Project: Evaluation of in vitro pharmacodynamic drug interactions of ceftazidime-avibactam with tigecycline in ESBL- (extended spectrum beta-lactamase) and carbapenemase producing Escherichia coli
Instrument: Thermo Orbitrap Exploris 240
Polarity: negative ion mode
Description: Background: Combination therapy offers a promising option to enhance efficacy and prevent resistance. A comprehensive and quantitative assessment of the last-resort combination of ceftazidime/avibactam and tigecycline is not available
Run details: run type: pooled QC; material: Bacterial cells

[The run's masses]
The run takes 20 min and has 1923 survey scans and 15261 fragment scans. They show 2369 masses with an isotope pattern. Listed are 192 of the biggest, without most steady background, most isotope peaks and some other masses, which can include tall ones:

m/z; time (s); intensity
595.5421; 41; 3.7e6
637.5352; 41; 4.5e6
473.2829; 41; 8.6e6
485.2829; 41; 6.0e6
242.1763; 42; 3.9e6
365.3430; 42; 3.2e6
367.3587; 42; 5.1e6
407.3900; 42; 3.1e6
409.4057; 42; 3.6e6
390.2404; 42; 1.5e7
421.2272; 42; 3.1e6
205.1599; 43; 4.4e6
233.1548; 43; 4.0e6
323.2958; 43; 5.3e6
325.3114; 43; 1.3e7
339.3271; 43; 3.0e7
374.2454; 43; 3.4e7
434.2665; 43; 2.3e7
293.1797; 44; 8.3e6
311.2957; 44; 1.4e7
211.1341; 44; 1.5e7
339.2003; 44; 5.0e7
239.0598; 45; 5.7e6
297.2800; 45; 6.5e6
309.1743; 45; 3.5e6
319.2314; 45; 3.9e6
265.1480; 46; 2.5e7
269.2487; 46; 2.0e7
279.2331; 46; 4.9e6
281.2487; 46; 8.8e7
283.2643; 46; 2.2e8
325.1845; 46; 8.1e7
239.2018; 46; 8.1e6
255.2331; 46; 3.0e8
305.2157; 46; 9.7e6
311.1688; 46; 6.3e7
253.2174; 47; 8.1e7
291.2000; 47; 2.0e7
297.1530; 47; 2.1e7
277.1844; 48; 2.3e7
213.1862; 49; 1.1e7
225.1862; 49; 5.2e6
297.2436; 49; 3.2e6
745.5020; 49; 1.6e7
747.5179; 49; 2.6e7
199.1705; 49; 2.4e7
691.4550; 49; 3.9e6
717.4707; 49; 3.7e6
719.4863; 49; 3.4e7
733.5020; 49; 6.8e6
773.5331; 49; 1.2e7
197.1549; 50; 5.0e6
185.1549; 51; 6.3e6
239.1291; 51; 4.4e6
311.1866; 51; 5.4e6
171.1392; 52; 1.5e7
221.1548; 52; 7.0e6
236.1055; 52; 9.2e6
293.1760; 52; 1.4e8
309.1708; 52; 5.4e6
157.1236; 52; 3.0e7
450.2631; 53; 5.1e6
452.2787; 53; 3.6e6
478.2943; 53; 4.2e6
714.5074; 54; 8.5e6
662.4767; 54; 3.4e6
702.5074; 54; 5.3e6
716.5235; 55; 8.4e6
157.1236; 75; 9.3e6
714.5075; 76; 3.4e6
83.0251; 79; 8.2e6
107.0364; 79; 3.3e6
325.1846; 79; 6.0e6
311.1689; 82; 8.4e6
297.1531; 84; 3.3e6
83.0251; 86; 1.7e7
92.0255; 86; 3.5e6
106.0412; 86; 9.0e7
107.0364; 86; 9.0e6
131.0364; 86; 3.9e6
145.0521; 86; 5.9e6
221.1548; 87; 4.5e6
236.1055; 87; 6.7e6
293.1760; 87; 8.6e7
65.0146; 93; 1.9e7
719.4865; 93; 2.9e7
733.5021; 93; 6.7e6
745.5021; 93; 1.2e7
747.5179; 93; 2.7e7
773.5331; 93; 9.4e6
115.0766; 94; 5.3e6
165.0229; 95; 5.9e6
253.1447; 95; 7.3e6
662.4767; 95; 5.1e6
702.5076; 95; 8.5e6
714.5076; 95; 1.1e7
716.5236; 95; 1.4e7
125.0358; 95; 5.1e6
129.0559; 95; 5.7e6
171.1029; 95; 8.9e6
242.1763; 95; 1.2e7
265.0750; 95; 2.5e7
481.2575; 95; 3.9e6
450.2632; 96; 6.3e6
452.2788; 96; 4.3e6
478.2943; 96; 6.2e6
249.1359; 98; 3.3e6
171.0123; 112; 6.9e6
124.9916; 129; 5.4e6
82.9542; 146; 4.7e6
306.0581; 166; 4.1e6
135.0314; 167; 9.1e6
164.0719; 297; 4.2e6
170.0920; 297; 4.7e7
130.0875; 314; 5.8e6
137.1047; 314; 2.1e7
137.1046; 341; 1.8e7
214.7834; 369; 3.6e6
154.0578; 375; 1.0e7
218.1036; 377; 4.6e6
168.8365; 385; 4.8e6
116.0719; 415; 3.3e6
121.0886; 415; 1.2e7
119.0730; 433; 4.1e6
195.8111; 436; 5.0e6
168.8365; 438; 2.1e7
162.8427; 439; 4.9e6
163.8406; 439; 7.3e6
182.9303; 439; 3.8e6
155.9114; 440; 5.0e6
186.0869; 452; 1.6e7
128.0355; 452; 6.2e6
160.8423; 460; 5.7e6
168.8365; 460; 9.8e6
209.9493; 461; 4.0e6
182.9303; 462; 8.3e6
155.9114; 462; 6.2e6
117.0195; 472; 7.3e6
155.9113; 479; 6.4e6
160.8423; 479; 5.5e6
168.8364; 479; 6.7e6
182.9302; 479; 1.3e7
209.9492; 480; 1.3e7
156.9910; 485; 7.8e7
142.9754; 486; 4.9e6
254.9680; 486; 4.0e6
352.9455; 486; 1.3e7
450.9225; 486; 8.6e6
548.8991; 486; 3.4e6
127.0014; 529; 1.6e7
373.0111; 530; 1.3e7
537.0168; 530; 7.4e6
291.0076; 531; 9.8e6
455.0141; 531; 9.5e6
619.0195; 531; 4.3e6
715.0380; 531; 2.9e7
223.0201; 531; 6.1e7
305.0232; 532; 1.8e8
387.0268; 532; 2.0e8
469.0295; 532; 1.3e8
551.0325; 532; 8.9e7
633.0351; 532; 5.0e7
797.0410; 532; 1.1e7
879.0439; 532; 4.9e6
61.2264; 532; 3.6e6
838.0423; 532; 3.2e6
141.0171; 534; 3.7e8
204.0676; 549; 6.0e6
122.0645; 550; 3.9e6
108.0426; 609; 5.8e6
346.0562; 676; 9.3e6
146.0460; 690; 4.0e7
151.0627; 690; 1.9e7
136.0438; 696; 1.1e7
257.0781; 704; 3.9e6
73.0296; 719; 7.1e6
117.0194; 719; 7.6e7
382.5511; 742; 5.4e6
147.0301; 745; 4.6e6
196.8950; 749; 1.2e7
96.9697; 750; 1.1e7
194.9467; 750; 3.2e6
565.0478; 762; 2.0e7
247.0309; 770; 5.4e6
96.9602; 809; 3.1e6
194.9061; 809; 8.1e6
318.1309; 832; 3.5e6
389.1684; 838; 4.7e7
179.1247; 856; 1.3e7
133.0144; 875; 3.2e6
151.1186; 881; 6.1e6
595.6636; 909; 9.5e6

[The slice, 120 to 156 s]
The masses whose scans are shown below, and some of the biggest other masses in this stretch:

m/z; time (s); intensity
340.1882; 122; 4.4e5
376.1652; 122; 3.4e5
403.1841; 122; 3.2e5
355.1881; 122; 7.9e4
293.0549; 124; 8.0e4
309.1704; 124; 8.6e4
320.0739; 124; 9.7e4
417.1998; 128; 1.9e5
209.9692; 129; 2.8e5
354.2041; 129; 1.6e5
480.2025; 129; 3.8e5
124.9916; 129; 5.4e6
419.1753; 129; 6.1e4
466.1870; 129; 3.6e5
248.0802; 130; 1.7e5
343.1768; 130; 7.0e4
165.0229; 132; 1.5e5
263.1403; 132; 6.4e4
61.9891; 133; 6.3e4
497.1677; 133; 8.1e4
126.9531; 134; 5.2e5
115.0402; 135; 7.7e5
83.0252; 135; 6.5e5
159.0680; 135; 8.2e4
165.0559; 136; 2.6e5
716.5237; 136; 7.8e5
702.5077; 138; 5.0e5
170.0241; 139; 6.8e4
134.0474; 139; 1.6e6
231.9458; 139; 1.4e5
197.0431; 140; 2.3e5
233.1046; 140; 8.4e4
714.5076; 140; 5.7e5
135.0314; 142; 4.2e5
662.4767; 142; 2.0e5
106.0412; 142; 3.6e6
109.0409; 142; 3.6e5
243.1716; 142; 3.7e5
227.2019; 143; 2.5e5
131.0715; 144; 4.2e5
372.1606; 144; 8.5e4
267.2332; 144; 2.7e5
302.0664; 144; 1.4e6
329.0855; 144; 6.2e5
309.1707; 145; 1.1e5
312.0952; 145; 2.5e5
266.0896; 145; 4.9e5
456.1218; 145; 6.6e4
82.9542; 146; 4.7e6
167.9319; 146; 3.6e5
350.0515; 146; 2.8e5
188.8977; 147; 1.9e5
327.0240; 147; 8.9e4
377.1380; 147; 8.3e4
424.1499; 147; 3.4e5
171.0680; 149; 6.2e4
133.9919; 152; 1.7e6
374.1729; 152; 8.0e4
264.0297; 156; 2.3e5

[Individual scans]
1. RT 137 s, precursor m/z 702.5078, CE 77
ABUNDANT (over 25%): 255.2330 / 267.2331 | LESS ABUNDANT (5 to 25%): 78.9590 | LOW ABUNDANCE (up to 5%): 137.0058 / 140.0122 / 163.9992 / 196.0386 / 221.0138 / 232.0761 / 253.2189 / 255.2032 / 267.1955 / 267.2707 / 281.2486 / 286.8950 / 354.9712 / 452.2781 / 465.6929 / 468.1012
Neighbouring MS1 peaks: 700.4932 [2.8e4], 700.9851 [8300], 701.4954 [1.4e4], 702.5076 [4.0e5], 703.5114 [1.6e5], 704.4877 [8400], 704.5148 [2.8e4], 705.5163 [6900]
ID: [M-H]- of PE 16:0_17:1, C38H74NO8P (rule-based lipid annotation).
Fragment ions: 78.9590: O3P-; 140.0122: C2H7NO4P-; 255.2330: C16H31O2-; 267.2331: C17H31O2-

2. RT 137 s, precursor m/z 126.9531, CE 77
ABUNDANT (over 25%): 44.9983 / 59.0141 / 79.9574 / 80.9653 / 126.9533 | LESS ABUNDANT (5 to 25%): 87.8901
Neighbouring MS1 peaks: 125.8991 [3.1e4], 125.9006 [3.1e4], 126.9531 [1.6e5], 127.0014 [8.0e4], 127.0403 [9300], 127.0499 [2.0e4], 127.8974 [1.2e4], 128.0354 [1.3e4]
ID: Ion CH3O3S2-, likely [M-H]- of CH4O3S2; structure open. (p = 0.94).
Fragment ions: 44.9983: CHO2- loss of H2OS2; 80.9653: HO3S- loss of CH2S; 126.9533: CH3O3S2- (precursor)
Possible structures for CH4O3S2 [M-H]- (probability): sulfanylmethanesulfonic acid, O=S(=O)(O)CS 0.38; sulfosulfanylmethane, CSS(=O)(=O)O 0.37; not listed 0.25

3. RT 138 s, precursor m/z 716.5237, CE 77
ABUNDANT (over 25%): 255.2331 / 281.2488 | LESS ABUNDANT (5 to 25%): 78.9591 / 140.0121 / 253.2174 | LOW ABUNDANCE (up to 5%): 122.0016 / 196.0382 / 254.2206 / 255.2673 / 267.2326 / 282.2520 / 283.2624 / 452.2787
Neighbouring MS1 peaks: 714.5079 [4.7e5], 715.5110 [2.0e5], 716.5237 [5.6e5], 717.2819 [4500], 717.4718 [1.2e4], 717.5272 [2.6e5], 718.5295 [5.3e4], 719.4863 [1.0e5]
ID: Fragments are those of a phosphatidylethanolamine. Mass fits PE 16:0_18:1, C39H76NO8P, as [M-H]-.
Fragment ions: 78.9591: O3P-; 140.0121: C2H7NO4P-; 253.2174: C16H29O2-; 255.2331: C16H31O2-; 281.2488: C18H33O2-

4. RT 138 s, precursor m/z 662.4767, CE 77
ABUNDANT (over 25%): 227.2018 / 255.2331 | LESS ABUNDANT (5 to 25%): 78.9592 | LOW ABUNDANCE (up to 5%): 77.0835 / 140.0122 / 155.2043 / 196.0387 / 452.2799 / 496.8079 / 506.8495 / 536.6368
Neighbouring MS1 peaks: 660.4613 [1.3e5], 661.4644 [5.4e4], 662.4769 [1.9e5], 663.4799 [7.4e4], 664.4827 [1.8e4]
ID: [M-H]- of PE 14:0_16:0, C35H70NO8P (rule-based lipid annotation).
Fragment ions: 78.9592: O3P-; 140.0122: C2H7NO4P-; 196.0387: C5H11NO5P-; 227.2018: C14H27O2-; 255.2331: C16H31O2-

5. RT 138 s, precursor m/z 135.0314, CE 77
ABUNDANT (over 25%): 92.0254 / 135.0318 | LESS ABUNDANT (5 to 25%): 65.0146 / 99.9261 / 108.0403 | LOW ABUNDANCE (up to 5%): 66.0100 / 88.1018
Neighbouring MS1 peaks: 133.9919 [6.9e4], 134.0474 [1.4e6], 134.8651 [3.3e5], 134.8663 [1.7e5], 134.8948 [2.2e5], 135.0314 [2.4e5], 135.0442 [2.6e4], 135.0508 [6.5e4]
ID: Composition C5H3N4O-; not identified further. (p = 0.92).
Fragment ions: 65.0146: C3HN2- loss of C2H2N2O; 92.0254: C4H2N3- loss of HNCO; 135.0318: C5H3N4O- (precursor)

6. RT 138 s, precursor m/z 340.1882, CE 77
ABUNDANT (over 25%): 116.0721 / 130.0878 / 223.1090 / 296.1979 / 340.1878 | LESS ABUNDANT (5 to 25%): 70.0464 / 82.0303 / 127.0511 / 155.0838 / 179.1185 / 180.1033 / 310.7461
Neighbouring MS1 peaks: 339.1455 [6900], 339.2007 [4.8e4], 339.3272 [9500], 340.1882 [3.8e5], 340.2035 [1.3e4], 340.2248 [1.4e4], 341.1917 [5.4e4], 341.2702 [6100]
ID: Composition C16H26N3O5-; not identified further. (p = 0.99).
Fragment ions: 82.0303: C4H4NO-; 116.0721: C5H10NO2-; 127.0511: C5H7N2O2-; 130.0878: C6H12NO2-; 179.1185: C10H15N2O- loss of C6H11NO4; 180.1033: C10H14NO2- loss of C6H12N2O3; 223.1090: C11H15N2O3- loss of C5H11NO2; 296.1979: C15H26N3O3- loss of CO2; 340.1878: C16H26N3O5- (precursor)

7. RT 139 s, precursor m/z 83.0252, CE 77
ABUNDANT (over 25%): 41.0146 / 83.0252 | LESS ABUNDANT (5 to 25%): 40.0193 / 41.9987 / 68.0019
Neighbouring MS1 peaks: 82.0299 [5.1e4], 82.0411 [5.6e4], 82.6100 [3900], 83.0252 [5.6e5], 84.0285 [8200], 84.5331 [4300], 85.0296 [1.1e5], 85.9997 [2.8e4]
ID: Ion C3H3N2O-, likely [M-H]- of C3H4N2O; structure open. (p = 0.97).
Fragment ions: 40.0193: C2H2N- loss of HNCO; 41.9987: CNO- loss of C2H3N; 68.0019: C2N2O-•; 83.0252: C3H3N2O- (precursor)
Possible structures for C3H4N2O [M-H]- (probability): N-cyanoacetamide, CC(=O)NC#N 0.25; not listed 0.75

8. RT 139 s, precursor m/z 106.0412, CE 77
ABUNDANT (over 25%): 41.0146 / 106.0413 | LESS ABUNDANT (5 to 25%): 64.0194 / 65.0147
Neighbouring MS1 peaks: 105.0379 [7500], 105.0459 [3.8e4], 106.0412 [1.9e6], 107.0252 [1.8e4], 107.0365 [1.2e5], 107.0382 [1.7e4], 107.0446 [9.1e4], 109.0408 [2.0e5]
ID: Composition C5H4N3-; not identified further. May be an in-source fragment. (p = 1.00).
Fragment ions: 64.0194: C4H2N- loss of CH2N2; 65.0147: C3HN2- loss of C2H3N; 106.0413: C5H4N3- (precursor)

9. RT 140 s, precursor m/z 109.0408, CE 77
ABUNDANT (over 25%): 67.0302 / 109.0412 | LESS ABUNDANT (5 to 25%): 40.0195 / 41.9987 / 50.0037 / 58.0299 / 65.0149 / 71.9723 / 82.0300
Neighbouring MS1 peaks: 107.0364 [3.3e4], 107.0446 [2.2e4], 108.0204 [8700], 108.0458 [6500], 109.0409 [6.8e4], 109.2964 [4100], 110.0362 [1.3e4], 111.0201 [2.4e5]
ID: Ion C5H5N2O-, likely [M-H]- of C5H6N2O; structure open. (p = 0.99).
Fragment ions: 40.0195: C2H2N- loss of C3H3NO; 41.9987: CNO- loss of C4H5N; 50.0037: C3N- loss of C2H5NO; 65.0149: C3HN2- loss of C2H4O; 67.0302: C3H3N2- loss of C2H2O; 82.0300: C4H4NO- loss of HCN; 109.0412: C5H5N2O- (precursor)
Possible structures for C5H6N2O [M-H]- (probability): N-[(Z)-2-cyanoethenyl]acetamide, CC(=O)NC=CC#N 0.31; N-(1-cyanoethenyl)acetamide, C=C(C#N)NC(C)=O 0.08; not listed 0.61

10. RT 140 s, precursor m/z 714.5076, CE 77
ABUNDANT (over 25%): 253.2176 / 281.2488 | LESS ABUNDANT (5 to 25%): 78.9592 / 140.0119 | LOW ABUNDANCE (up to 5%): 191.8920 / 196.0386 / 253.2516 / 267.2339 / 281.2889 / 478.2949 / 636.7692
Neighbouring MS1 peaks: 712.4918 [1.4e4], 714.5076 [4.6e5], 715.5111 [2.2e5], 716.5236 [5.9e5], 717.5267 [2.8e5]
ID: phosphatidylethanolamine; PE 16:1_18:1; C39H74NO8P; [M-H]-.
Fragment ions: 78.9592: O3P-; 140.0119: C2H7NO4P-; 253.2176: C16H29O2-; 267.2339: C17H31O2-; 281.2488: C18H33O2-

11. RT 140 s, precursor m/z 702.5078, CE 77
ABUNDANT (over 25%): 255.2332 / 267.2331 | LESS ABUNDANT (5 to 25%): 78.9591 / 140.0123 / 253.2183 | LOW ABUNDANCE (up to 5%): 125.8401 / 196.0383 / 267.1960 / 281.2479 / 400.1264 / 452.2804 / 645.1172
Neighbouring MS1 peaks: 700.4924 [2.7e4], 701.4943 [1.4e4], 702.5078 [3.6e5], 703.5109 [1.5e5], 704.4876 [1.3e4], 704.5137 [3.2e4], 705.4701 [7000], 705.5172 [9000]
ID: [M-H]- of PE 16:0_17:1, C38H74NO8P (rule-based lipid annotation).
Fragment ions: 78.9591: O3P-; 140.0123: C2H7NO4P-; 253.2183: C16H29O2-; 255.2332: C16H31O2-; 267.2331: C17H31O2-

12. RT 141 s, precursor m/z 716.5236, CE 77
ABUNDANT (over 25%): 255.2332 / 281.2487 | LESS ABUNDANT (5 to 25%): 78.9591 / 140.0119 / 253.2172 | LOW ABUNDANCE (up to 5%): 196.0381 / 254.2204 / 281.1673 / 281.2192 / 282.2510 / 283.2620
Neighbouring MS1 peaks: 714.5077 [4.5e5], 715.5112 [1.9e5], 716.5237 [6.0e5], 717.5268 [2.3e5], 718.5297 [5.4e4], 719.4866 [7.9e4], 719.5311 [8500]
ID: Lipid: PE 16:0_18:1 (C39H76NO8P, [M-H]-).
Fragment ions: 78.9591: O3P-; 140.0119: C2H7NO4P-; 253.2172: C16H29O2-; 255.2332: C16H31O2-; 281.2487: C18H33O2-

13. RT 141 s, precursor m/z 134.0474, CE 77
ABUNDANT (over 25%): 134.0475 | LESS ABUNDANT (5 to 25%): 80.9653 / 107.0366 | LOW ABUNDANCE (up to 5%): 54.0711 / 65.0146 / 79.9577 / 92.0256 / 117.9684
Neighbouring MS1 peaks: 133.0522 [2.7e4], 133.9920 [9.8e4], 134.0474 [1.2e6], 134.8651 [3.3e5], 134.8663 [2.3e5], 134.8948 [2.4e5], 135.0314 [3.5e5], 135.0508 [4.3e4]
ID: Composition C5H4N5-; not identified further. May be an in-source fragment. (p = 1.00).
Fragment ions: 65.0146: C3HN2- loss of C2H3N3; 92.0256: C4H2N3- loss of CH2N2; 107.0366: C4H3N4- loss of HCN; 134.0475: C5H4N5- (precursor)

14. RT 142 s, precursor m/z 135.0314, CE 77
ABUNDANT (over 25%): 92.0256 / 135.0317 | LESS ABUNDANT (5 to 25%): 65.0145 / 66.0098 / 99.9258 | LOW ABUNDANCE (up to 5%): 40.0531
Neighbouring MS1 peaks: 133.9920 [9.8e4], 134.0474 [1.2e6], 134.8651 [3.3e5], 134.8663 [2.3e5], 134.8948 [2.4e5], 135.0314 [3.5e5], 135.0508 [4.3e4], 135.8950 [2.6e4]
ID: Composition C5H3N4O-; not identified further. (p = 1.00). Likely class: Imidazopyrimidines.
Fragment ions: 65.0145: C3HN2- loss of C2H2N2O; 92.0256: C4H2N3- loss of HNCO; 135.0317: C5H3N4O- (precursor)

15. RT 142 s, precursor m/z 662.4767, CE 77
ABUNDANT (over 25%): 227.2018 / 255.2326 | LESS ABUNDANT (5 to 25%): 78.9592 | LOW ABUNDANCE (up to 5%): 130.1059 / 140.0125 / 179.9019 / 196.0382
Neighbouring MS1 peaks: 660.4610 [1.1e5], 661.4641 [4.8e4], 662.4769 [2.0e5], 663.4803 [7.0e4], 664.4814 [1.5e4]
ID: The fragments point to phosphatidylethanolamine: PE 14:0_16:0, C35H70NO8P, [M-H]-.
Fragment ions: 78.9592: O3P-; 227.2018: C14H27O2-; 255.2326: C16H31O2-

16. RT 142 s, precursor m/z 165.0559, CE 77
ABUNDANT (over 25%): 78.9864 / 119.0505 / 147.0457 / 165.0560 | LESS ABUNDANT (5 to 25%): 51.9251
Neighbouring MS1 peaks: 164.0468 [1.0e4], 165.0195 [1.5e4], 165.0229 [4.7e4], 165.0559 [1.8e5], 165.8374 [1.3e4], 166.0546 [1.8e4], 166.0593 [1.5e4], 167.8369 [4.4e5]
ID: Composition C9H9O3-; not identified further. (p = 1.00).
Fragment ions: 119.0505: C8H7O- loss of CH2O2; 147.0457: C9H7O2- loss of H2O; 165.0560: C9H9O3- (precursor)

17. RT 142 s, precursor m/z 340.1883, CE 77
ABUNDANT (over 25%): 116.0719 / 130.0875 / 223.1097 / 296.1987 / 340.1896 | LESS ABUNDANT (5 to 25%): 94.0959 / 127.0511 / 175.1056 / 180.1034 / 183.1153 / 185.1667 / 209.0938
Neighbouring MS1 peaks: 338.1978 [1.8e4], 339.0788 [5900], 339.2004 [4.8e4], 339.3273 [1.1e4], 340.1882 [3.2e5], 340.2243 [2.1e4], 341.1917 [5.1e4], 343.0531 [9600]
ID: Composition C16H26N3O5-; not identified further. (p = 0.99).
Fragment ions: 116.0719: C5H10NO2-; 127.0511: C5H7N2O2-; 130.0875: C6H12NO2-; 180.1034: C10H14NO2- loss of C6H12N2O3; 185.1667: C10H21N2O- loss of C6H5NO4; 209.0938: C10H13N2O3- loss of C6H13NO2; 223.1097: C11H15N2O3- loss of C5H11NO2; 296.1987: C15H26N3O3- loss of CO2; 340.1896: C16H26N3O5- (precursor)

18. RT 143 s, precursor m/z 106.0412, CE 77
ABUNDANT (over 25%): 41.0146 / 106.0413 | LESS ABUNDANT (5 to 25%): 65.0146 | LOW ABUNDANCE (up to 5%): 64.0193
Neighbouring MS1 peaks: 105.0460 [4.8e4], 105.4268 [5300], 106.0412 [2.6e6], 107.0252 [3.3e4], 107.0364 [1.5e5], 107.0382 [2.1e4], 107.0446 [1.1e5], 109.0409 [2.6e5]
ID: Composition C5H4N3-; not identified further. May be an in-source fragment. (p = 1.00).
Fragment ions: 64.0193: C4H2N- loss of CH2N2; 65.0146: C3HN2- loss of C2H3N; 106.0413: C5H4N3- (precursor)

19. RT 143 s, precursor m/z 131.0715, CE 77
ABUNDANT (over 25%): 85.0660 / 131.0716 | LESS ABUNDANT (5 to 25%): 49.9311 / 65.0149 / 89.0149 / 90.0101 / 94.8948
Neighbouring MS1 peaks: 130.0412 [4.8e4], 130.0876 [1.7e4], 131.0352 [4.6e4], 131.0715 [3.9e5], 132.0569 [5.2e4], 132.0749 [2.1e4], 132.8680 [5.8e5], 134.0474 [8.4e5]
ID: Composition C6H11O3-; not identified further. (p = 1.00).
Fragment ions: 85.0660: C5H9O- loss of CH2O2; 131.0716: C6H11O3- (precursor)

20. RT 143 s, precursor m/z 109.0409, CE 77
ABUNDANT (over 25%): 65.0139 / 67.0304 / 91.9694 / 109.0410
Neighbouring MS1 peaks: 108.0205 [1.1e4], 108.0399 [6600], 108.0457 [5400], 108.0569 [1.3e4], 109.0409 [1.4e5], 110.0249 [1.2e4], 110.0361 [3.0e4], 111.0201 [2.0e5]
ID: Ion C5H5N2O-, likely [M-H]- of C5H6N2O; structure open. (p = 0.99).
Fragment ions: 65.0139: C3HN2- loss of C2H4O; 67.0304: C3H3N2- loss of C2H2O; 109.0410: C5H5N2O- (precursor)
Possible structures for C5H6N2O [M-H]- (probability): 1-Acetylimidazole, CC(=O)n1ccnc1 0.36; 1-(1H-pyrazol-5-yl)ethanone, CC(=O)c1ccn[nH]1 0.06; 1-(1H-imidazol-5-yl)ethenol, C=C(O)c1cnc[nH]1 0.05; not listed 0.53

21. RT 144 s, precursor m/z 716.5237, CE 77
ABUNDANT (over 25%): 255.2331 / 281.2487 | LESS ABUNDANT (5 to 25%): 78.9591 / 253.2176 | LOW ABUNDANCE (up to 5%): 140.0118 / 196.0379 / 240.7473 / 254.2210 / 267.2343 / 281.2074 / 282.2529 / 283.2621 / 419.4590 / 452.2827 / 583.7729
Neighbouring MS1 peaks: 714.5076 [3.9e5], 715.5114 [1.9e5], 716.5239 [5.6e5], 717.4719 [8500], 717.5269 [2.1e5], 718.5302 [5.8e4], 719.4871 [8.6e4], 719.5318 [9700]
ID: [M-H]- of PE 16:0_18:1, C39H76NO8P (rule-based lipid annotation).
Fragment ions: 78.9591: O3P-; 140.0118: C2H7NO4P-; 196.0379: C5H11NO5P-; 253.2176: C16H29O2-; 255.2331: C16H31O2-; 281.2487: C18H33O2-

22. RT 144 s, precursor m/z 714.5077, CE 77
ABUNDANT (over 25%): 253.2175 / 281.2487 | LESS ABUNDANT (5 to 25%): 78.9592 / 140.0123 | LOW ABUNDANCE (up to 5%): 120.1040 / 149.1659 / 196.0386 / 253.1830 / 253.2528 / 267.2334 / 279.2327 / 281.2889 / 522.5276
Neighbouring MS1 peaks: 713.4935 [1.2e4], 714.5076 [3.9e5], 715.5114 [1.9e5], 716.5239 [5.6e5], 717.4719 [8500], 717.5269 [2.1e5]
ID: phosphatidylethanolamine; PE 16:1_18:1; C39H74NO8P; [M-H]-. Chain lengths come from the fragments; sn-positions and double-bond positions are open.
Fragment ions: 78.9592: O3P-; 140.0123: C2H7NO4P-; 253.2175: C16H29O2-; 281.2487: C18H33O2-

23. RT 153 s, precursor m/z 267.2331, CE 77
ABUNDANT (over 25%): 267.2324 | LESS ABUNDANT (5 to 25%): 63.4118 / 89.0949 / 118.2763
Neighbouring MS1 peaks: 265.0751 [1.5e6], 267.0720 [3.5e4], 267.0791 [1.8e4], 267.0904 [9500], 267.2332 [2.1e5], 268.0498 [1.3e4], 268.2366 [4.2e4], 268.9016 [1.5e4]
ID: Tentative composition C17H31O2-. This scan alone may not settle the call.

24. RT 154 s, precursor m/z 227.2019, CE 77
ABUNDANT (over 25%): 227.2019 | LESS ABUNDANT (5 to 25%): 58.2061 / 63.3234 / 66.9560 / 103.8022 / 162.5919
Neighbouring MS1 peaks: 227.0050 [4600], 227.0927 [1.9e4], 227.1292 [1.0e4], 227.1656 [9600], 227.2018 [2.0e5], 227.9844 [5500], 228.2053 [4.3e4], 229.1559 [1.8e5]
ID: Composition C14H27O2-; not identified further. This scan alone may not settle the call.

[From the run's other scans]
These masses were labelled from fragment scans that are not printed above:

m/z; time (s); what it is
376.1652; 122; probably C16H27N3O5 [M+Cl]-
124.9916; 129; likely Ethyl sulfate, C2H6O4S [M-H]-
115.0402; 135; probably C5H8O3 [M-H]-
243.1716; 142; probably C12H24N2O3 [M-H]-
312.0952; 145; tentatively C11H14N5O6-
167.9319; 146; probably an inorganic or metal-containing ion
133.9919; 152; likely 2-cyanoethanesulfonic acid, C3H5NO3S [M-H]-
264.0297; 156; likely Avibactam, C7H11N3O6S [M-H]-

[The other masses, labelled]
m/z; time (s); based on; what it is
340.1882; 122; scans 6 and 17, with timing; probably [M-H]- of the molecule that gives 376.1652 (C16H27N3O5)
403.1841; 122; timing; probably [M+NO3]- of the molecule that gives 376.1652 (C16H27N3O5)
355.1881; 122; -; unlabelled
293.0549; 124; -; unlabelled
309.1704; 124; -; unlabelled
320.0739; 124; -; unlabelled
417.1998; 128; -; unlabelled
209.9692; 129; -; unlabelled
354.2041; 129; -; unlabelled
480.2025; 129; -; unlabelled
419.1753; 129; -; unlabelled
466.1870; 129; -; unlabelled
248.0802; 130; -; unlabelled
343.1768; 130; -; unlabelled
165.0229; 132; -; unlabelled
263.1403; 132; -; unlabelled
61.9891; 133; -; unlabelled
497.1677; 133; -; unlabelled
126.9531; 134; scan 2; probably CH4O3S2 [M-H]-
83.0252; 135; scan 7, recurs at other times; probably C3H4N2O [M-H]- (perhaps background, or a peak's tail)
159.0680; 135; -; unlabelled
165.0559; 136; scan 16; C9H9O3-
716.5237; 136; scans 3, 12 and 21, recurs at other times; PE 16:0_18:1, C39H76NO8P [M-H]- (perhaps background, or a peak's tail)
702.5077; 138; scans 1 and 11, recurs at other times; PE 16:0_17:1, C38H74NO8P [M-H]- (perhaps background, or a peak's tail)
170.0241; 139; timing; probably [M+Cl]- of the molecule that gives 134.0474 (C5H5N5)
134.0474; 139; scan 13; C5H4N5-, which with 170.0241 and 197.0431 fits [M-H]- of C5H5N5
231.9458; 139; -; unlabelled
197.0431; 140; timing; probably [M+NO3]- of the molecule that gives 134.0474 (C5H5N5)
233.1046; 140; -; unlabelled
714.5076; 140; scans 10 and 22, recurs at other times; PE 16:1_18:1, C39H74NO8P [M-H]- (perhaps background, or a peak's tail)
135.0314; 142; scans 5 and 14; C5H3N4O-
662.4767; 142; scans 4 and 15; PE 14:0_16:0, C35H70NO8P [M-H]-
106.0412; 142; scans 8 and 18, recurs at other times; C5H4N3- (perhaps background, or a peak's tail)
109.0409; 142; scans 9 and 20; probably C5H6N2O [M-H]-
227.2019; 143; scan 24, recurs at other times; probably C14H27O2- (perhaps background, or a peak's tail)
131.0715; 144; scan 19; C6H11O3-
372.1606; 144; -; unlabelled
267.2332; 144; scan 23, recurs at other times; tentatively C17H31O2- (perhaps background, or a peak's tail)
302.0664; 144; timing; probably [M+Cl]- of the molecule that gives 312.0952 (tentatively C10H13N5O4)
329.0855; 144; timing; probably [M+NO3]- of the molecule that gives 312.0952 (tentatively C10H13N5O4)
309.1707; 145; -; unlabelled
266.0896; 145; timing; probably [M-H]- of the molecule that gives 312.0952 (tentatively C10H13N5O4)
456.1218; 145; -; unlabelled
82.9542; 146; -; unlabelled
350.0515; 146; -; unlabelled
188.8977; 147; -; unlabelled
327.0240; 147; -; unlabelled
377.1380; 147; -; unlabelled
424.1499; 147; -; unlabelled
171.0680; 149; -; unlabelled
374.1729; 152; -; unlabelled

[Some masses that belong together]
- At 122 s, 3 masses probably come from one molecule, C16H27N3O5: 376.1652 [M+Cl]-, 340.1882 [M-H]- and 403.1841 [M+NO3]-.
- At 139 s, 3 masses probably come from one molecule, C5H5N5: 134.0474 [M-H]-, 170.0241 [M+Cl]- and 197.0431 [M+NO3]-.
- At 145 s, 4 masses probably come from one molecule, C10H13N5O4: 312.0952 [M+HCOO]-, 266.0896 [M-H]-, 302.0664 [M+Cl]- and 329.0855 [M+NO3]-.